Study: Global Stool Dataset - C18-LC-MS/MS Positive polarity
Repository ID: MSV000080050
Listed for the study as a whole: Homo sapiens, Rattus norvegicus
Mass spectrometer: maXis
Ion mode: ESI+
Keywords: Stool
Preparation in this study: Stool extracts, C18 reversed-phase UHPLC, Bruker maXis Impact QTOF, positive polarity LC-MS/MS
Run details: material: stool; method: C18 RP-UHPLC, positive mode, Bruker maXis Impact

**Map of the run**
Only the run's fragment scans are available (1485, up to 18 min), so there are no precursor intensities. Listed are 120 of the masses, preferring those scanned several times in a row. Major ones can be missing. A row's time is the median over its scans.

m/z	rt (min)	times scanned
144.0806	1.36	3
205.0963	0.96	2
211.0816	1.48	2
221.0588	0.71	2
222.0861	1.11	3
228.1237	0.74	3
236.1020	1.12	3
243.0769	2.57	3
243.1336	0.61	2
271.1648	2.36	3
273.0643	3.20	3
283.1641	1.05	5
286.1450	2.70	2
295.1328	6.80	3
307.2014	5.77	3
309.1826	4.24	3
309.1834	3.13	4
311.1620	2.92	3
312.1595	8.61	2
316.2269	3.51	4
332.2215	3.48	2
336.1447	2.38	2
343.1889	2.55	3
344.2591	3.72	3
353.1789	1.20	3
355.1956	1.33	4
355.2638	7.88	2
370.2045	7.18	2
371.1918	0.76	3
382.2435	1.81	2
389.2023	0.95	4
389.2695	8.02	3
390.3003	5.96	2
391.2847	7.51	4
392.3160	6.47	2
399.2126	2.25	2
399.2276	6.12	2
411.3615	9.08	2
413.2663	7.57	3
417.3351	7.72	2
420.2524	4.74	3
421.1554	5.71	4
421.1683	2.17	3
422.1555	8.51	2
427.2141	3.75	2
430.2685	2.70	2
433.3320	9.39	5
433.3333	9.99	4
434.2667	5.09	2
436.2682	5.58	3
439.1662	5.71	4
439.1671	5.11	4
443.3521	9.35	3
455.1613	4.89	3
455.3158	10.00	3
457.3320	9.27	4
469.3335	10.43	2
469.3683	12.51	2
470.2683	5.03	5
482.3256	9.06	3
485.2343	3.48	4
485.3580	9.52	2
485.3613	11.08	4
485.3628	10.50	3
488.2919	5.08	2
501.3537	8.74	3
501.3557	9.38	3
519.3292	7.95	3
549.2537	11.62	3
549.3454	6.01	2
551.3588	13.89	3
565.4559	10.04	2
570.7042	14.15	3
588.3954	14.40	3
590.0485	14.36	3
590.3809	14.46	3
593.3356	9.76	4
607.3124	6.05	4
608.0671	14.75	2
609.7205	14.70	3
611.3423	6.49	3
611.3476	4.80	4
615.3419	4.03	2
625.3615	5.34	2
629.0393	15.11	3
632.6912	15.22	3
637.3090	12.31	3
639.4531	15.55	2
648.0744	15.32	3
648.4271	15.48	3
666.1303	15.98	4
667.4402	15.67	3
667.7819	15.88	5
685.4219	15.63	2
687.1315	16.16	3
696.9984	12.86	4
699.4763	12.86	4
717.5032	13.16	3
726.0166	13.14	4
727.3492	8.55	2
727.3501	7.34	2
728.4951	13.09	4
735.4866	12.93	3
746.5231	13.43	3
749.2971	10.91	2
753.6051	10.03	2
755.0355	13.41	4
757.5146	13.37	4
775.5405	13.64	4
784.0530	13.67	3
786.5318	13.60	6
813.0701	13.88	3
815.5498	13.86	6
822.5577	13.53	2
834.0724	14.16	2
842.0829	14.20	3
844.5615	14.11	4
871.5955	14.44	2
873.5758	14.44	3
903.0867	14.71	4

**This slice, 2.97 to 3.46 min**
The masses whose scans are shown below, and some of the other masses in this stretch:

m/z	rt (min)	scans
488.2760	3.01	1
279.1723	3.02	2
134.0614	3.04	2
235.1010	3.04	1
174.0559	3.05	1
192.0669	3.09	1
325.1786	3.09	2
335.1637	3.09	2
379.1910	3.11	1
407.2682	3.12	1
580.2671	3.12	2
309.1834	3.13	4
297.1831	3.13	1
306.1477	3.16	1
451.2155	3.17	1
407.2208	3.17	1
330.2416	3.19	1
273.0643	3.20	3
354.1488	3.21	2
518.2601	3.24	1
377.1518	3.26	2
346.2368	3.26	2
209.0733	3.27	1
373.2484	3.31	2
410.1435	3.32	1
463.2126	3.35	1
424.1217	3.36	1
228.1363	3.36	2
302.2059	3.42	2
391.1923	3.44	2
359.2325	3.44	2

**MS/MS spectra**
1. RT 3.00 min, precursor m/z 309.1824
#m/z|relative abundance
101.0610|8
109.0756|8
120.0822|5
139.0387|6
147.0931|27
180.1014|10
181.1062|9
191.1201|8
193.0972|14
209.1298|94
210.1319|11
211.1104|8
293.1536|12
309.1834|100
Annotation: Tentative composition C16H25N2O4+. Confidence 0.67.
Fragment ions: m/z 101.0610 C5H9O2+ | m/z 109.0756 C6H9N2+ | m/z 139.0387 C7H7O3+ | m/z 180.1014 C10H14NO2+ | m/z 193.0972 C10H13N2O2+ | m/z 209.1298 C11H17N2O2+ | m/z 211.1104 C15H15O+ | m/z 309.1834 precursor

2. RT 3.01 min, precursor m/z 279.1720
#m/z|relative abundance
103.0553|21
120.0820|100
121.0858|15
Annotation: Tentatively 2-[[(2S)-2-amino-3-phenylpropanoyl]amino]hexanoic acid, CCCCC(NC(=O)C(N)Cc1ccccc1)C(=O)O or a related isomer (C15H22N2O3, [M+H]+). Confidence 0.52. Likely class: Carboxylic acids and derivatives.
Fragment ions: m/z 103.0553 C8H7+ | m/z 120.0820 C8H10N+

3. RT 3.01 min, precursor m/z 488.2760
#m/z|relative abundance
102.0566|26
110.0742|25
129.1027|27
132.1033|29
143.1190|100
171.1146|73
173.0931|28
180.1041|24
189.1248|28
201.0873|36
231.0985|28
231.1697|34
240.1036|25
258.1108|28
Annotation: C21H38N5O8+; most likely C21H37N5O8 as [M+H]+. No structure assigned. A better scan would help confirm this. Confidence 0.76.
Fragment ions: m/z 129.1027 C6H13N2O+ | m/z 143.1190 C7H15N2O+ | m/z 173.0931 C7H13N2O3+ | m/z 189.1248 C8H17N2O3+ | m/z 201.0873 C8H13N2O4+ | m/z 231.0985 C9H15N2O5+ | m/z 231.1697 C11H23N2O3+ | m/z 240.1036 C15H14NO2+

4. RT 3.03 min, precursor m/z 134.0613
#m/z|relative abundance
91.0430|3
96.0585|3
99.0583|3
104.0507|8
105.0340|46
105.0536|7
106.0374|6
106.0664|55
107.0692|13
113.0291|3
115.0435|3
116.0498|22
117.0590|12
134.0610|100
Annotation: C8H8NO+; most likely C8H7NO as [M+H]+. No structure assigned. A better scan would help confirm this. Confidence 0.84.
Ranked candidates for C8H7NO [M+H]+: 2-Oxindole, O=C1Cc2ccccc2N1 (0.15) | 3-hydroxyindole, Oc1c[nH]c2ccccc12 (0.03) | not listed (0.82)
Fragment ions: m/z 104.0507 C7H6N+ (loss of CH2O) | m/z 105.0340 C7H5O+ (loss of CH3N) | m/z 106.0664 C7H8N+ (loss of CO) | m/z 116.0498 C8H6N+ (loss of H2O) | m/z 134.0610 precursor

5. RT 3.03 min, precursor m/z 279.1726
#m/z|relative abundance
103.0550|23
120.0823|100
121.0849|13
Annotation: The ion is C15H23N2O3+. Much of the strong signal is not assigned to this ion.

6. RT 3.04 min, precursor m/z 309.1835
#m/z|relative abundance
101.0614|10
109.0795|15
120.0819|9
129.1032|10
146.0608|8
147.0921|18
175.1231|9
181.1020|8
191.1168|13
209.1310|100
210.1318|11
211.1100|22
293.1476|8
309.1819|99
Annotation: Tentative composition C16H25N2O4+. A better scan would help confirm this.

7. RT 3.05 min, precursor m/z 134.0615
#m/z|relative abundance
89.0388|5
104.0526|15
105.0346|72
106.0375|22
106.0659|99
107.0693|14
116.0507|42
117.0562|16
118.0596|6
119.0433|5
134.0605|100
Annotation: C8H8NO+; most likely C8H7NO as [M+H]+. No structure assigned. Confidence 0.77.
Ranked candidates for C8H7NO [M+H]+: 2-Oxindole, O=C1Cc2ccccc2N1 (0.22) | 5-hydroxyindole, Oc1ccc2[nH]ccc2c1 (0.06) | 2H-1,2-benzoxazine, C1=Cc2ccccc2ON1 (0.04) | 4-Hydroxyindole, Oc1cccc2[nH]ccc12 (0.03) | not listed (0.65)
Fragment ions: m/z 89.0388 C7H5+ (loss of CH3NO) | m/z 105.0346 C7H5O+ (loss of CH3N) | m/z 106.0659 C7H8N+ (loss of CO) | m/z 116.0507 C8H6N+ (loss of H2O) | m/z 134.0605 precursor

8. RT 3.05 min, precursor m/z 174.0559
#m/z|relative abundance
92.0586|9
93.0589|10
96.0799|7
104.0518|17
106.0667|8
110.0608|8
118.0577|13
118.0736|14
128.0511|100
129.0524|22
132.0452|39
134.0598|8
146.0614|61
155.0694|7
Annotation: C10H8NO2+; most likely C10H7NO2 as [M+H]+. No structure assigned.

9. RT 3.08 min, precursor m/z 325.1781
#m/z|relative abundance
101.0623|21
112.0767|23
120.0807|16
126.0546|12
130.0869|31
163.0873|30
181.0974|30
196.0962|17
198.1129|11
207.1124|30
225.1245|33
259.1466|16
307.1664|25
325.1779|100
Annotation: Tentative composition C16H25N2O5+. A better scan would help confirm this. Confidence 0.75.
Ranked candidates for C16H24N2O5 [M+H]+: Z-DAP(BOC)-OL, CC(C)(C)OC(=O)NCC(CO)NC(=O)OCc1ccccc1 (0.05) | CC(C)(C)OC(=O)NC(CO)CNC(=O)OCc1ccccc1 (0.03) | CC(C)(C)OC(=O)N1C(=O)CCC2(CNCC3(CC3)OC2)C1=O (0.03) | not listed (0.89)
Fragment ions: m/z 112.0767 C6H10NO+ | m/z 120.0807 C8H10N+ | m/z 126.0546 C6H8NO2+ | m/z 130.0869 C6H12NO2+ | m/z 163.0873 C9H11N2O+ | m/z 181.0974 C9H13N2O2+ | m/z 196.0962 C10H14NO3+ | m/z 198.1129 C10H16NO3+ | m/z 207.1124 C11H15N2O2+ | m/z 225.1245 C11H17N2O3+ | m/z 307.1664 C16H23N2O4+ (loss of H2O) | m/z 325.1779 precursor

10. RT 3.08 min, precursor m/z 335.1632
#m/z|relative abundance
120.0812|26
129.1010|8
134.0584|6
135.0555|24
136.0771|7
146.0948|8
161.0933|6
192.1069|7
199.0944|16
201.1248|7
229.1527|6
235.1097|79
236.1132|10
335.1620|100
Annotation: Tentative composition C17H23N2O5+. A better scan would help confirm this.

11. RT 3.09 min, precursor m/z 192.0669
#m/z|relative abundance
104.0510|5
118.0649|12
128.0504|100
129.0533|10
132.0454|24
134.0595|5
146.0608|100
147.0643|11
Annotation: C10H9NO3, seen as [M+H]+. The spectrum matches (2-oxo-2,3-dihydro-1H-indol-3-yl)acetic acid, O=C(O)CC1C(O)=Nc2ccccc21 (MSI level 2).
Fragment ions: m/z 118.0649 C8H8N+ (loss of C2H2O3) | m/z 128.0504 C9H6N+ (loss of CH2O2 + H2O) | m/z 132.0454 C8H6NO+ (piece *C1C(O)=Nc2ccccc21) | m/z 146.0608 C9H8NO+ (loss of CH2O2)

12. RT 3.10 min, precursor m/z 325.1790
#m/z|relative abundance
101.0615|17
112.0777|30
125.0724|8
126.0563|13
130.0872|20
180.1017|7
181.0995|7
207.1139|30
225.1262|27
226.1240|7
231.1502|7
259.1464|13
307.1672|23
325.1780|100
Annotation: Tentative composition C16H25N2O5+. A better scan would help confirm this.

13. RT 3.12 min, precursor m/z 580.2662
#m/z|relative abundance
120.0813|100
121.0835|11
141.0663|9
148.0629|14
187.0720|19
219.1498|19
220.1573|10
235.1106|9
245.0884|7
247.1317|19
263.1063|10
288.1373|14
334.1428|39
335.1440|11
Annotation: Small ions: 120.0813 C8H10N+. Often a marker: 120.0813 (phenylalanine immonium); isomers are possible.

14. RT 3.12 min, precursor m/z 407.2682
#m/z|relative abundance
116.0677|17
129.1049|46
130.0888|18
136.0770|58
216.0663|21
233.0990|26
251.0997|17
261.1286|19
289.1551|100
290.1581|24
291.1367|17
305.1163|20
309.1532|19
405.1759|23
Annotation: Not annotated.

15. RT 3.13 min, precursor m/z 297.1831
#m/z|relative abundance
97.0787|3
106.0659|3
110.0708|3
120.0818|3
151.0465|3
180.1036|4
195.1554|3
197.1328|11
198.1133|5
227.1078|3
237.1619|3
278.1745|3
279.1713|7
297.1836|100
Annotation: Losses from the precursor: H2O to 279.1713, C2H4O2 to 237.1619. Small ions: 106.0659 C7H8N+.

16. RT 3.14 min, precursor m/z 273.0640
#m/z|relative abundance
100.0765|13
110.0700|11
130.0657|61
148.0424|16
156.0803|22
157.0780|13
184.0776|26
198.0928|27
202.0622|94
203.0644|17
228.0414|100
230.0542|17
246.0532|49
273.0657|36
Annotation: C12H9N4O4+; most likely C12H8N4O4 as [M+H]+. No structure assigned. A better scan would help confirm this. Confidence 0.88.
Ranked candidates for C12H8N4O4 [M+H]+: 10-methyl-2,4-dioxobenzo[g]pteridine-7-carboxylic acid, Cn1c2nc(=O)[nH]c(=O)c-2nc2cc(C(=O)O)ccc21 (0.20) | 7-methyl-2,4-dioxo-1H-benzo[g]pteridine-8-carboxylic acid, Cc1cc2nc3c(=O)[nH]c(=O)[nH]c3nc2cc1C(=O)O (0.15) | 8-methyl-2,4-dioxo-1H-benzo[g]pteridine-7-carboxylic acid, Cc1cc2nc3[nH]c(=O)[nH]c(=O)c3nc2cc1C(=O)O (0.09) | 4-(2,6-dioxo-3,5-dihydropurin-8-yl)benzoic acid, O=C1NC(=O)C2N=C(c3ccc(C(=O)O)cc3)N=C2N1 (0.04) | not listed (0.52)
Fragment ions: m/z 130.0657 C9H8N+ | m/z 202.0622 C10H8N3O2+ (loss of C2HNO2) | m/z 228.0414 C11H6N3O3+ (loss of CH3NO) | m/z 230.0542 C11H8N3O3+ (loss of HNCO)

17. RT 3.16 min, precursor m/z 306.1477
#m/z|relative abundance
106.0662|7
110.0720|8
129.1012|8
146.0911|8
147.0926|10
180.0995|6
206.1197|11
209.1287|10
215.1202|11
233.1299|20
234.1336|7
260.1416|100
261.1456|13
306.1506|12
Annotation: Formula candidates: C12H24N3O4S+, score 0.31; C13H25NO5P+, score 0.25. Losses from the precursor: CH2O2 to 260.1416. Small ions: 146.0911 C5H12N3O2+.

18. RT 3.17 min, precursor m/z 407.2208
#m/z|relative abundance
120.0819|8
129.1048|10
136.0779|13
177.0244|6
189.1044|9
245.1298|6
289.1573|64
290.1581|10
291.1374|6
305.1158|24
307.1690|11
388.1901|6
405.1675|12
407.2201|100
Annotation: Formula candidates: C18H35N2O6S+, score 0.08.

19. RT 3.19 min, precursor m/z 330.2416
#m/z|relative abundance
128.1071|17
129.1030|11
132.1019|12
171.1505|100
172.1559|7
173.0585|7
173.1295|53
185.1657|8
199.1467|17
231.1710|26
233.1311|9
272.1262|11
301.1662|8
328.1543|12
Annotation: C16H32N3O4+; most likely C16H31N3O4 as [M+H]+. No structure assigned. A better scan would help confirm this. Confidence 0.70.
Ranked candidates for C16H31N3O4 [M+H]+: Val-Val-Ile, CCC(C)C(NC(=O)C(NC(=O)C(N)C(C)C)C(C)C)C(=O)O (0.32) | not listed (0.68)
Fragment ions: m/z 128.1071 C7H14NO+ | m/z 129.1030 C6H13N2O+ | m/z 132.1019 C6H14NO2+ | m/z 171.1505 C9H19N2O+ | m/z 173.0585 C11H9O2+ | m/z 173.1295 C8H17N2O2+ | m/z 185.1657 C10H21N2O+ | m/z 199.1467 C15H19+ | m/z 231.1710 C11H23N2O3+ (loss of C5H9NO)

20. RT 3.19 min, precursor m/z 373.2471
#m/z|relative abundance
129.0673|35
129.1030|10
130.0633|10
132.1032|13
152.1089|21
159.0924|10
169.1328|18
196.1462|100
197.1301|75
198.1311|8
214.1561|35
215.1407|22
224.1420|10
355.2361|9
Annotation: Tentatively Gln-Ile-Leu, CCC(C)C(NC(=O)C(N)CCC(N)=O)C(=O)NC(CC(C)C)C(=O)O or a related isomer (C17H32N4O5, [M+H]+). Confidence 0.50.
Fragment ions: m/z 129.1030 C6H13N2O+ | m/z 132.1032 C6H14NO2+ | m/z 159.0924 C10H11N2+ | m/z 169.1328 C9H17N2O+ | m/z 224.1420 C16H18N+ | m/z 355.2361 C17H31N4O4+ (loss of H2O)

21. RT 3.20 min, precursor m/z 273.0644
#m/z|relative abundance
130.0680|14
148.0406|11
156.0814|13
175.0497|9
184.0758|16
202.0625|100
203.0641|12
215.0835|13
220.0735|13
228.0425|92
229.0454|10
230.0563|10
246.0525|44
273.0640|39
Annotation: Tentative composition C12H9N4O4+. A better scan would help confirm this. Confidence 0.68.
Ranked candidates for C12H8N4O4 [M+H]+: 7-methyl-2,4-dioxo-1H-benzo[g]pteridine-8-carboxylic acid, Cc1cc2nc3c(=O)[nH]c(=O)[nH]c3nc2cc1C(=O)O (0.04) | N#Cc1cnn(-c2cc(C(=O)O)cc(C(=O)O)c2)c1N (0.03) | 10-methyl-2,4-dioxobenzo[g]pteridine-7-carboxylic acid, Cn1c2nc(=O)[nH]c(=O)c-2nc2cc(C(=O)O)ccc21 (0.03) | not listed (0.90)
Fragment ions: m/z 175.0497 C9H7N2O2+ (loss of C3H2N2O2) | m/z 202.0625 C10H8N3O2+ (loss of C2HNO2) | m/z 230.0563 C11H8N3O3+ (loss of HNCO) | m/z 246.0525 C11H8N3O4+ (loss of HCN) | m/z 273.0640 precursor

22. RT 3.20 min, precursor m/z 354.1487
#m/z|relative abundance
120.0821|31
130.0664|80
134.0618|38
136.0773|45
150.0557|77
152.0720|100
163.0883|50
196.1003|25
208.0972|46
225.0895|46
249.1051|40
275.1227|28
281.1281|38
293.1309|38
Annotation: Likely metal adduct ion. Confidence 0.52.

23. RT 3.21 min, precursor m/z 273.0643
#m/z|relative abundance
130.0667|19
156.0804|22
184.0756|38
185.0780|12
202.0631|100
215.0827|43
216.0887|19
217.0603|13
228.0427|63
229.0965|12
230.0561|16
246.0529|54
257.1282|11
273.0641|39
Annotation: Losses from the precursor: HCN to 246.0529, CH3NO to 228.0427.

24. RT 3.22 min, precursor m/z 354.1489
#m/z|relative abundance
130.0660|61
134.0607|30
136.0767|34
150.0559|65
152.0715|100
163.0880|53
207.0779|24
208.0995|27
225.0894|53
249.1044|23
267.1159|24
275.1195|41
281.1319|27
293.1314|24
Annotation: C19H20N3O4+; most likely C19H19N3O4 as [M+H]+. No structure assigned. Confidence 0.84.
Ranked candidates for C19H19N3O4 [M+H]+: Cc1ncc(CO)c(C2NC(C(=O)O)Cc3c2[nH]c2ccccc32)c1O (0.46) | Cc1ncc(CO)c(C=NC(Cc2c[nH]c3ccccc23)C(=O)O)c1O (0.09) | O=C(O)C1=CC(=CC=NC(Cc2c[nH]c3ccccc23)C(=O)O)CCN1 (0.03) | not listed (0.42)
Fragment ions: m/z 130.0660 C9H8N+ | m/z 134.0607 C8H8NO+ | m/z 136.0767 C8H10NO+ | m/z 150.0559 C8H8NO2+ | m/z 152.0715 C8H10NO2+ | m/z 207.0779 C10H11N2O3+ | m/z 275.1195 C18H15N2O+ (loss of CH5NO3)

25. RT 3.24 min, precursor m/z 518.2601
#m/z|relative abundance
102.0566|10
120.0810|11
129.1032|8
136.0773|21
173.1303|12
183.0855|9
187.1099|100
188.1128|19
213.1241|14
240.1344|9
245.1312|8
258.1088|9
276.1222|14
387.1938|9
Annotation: Tentative composition C23H37N5NaO7+. The call may need more than this one scan. Confidence 0.68.
Fragment ions: m/z 120.0810 C8H10N+ | m/z 129.1032 C6H13N2O+ | m/z 387.1938 C21H27N2O5+

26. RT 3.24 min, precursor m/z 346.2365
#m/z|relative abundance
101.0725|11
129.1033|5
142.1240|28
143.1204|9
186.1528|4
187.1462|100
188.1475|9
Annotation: Tentative composition C21H32NO3+. A better scan would help confirm this. Much of the strong signal is not assigned to this ion.

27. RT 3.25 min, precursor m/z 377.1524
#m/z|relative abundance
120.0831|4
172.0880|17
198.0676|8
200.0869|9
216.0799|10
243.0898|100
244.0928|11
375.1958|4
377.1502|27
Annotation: Formula candidates: C19H25N2O4S+, score 0.45.

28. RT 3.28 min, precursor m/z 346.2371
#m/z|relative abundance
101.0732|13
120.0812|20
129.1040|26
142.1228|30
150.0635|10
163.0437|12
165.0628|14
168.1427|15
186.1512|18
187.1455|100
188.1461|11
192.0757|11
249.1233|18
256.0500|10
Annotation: Tentative composition C21H32NO3+. A better scan would help confirm this. Much of the strong signal is not assigned to this ion.

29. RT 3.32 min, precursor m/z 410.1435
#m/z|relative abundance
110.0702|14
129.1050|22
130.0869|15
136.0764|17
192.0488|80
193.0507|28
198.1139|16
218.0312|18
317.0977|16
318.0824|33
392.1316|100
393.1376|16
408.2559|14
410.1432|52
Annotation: Losses from the precursor: H2O to 392.1316. Small ions: 136.0764 C8H10NO+. Often a marker: 136.0764 (tyrosine immonium); isomers are possible.

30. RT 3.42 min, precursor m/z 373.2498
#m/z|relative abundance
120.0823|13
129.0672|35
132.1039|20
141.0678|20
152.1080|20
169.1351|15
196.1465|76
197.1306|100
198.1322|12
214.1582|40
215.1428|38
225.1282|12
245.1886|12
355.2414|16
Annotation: Formula candidates: C22H33N2O3+, score 0.70. The first would be C22H32N2O3 as [M+H]+. Assuming C22H33N2O3+: peaks explained: 245.1886 C17H25O+, 225.1282 C16H17O+, 215.1428 C15H19O+, 214.1582 C15H20N+, 197.1306 C15H17+, 152.1080 C9H14NO+, 129.0672 C5H9N2O2+.

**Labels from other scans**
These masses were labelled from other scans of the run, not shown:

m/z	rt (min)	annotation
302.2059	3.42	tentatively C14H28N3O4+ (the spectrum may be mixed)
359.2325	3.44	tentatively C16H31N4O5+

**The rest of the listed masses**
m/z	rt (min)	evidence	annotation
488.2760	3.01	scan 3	probably C21H37N5O8 [M+H]+
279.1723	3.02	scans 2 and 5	tentatively 2-[[(2S)-2-amino-3-phenylpropanoyl]amino]hexanoic acid or an isomer, C15H22N2O3 [M+H]+
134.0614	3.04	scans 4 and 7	probably C8H7NO [M+H]+
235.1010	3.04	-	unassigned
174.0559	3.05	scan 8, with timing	probably [M+H-H2O]+ of the molecule that gives 192.0669 (putatively (2-oxo-2,3-dihydro-1H-indol-3-yl)acetic acid)
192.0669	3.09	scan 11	putatively (2-oxo-2,3-dihydro-1H-indol-3-yl)acetic acid, C10H9NO3 [M+H]+
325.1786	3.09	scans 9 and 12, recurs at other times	tentatively C16H25N2O5+ (perhaps background, or a peak's tail)
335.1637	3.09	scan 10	tentatively C17H23N2O5+
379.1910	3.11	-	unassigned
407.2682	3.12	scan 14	unassigned
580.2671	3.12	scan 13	unassigned
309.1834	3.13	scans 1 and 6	tentatively C16H25N2O4+
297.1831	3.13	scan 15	unassigned
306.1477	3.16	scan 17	unassigned
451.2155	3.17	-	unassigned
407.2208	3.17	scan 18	unassigned
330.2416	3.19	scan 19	probably C16H31N3O4 [M+H]+
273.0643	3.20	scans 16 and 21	probably C12H8N4O4 [M+H]+
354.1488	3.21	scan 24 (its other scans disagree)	probably C19H19N3O4 [M+H]+
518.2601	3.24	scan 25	tentatively C23H37N5NaO7+
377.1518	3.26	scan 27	unassigned
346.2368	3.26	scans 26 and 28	tentatively C21H32NO3+ (the spectrum may be mixed)
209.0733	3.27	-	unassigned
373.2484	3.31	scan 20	tentatively Gln-Ile-Leu or an isomer, C17H32N4O5 [M+H]+
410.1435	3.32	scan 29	unassigned
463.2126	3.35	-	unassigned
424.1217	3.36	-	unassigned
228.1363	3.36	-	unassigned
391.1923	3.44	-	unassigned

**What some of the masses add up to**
- At 3.09 min, 2 masses probably come from one molecule, putatively (2-oxo-2,3-dihydro-1H-indol-3-yl)acetic acid (C10H9NO3): 192.0669 [M+H]+ and 174.0559 [M+H-H2O]+.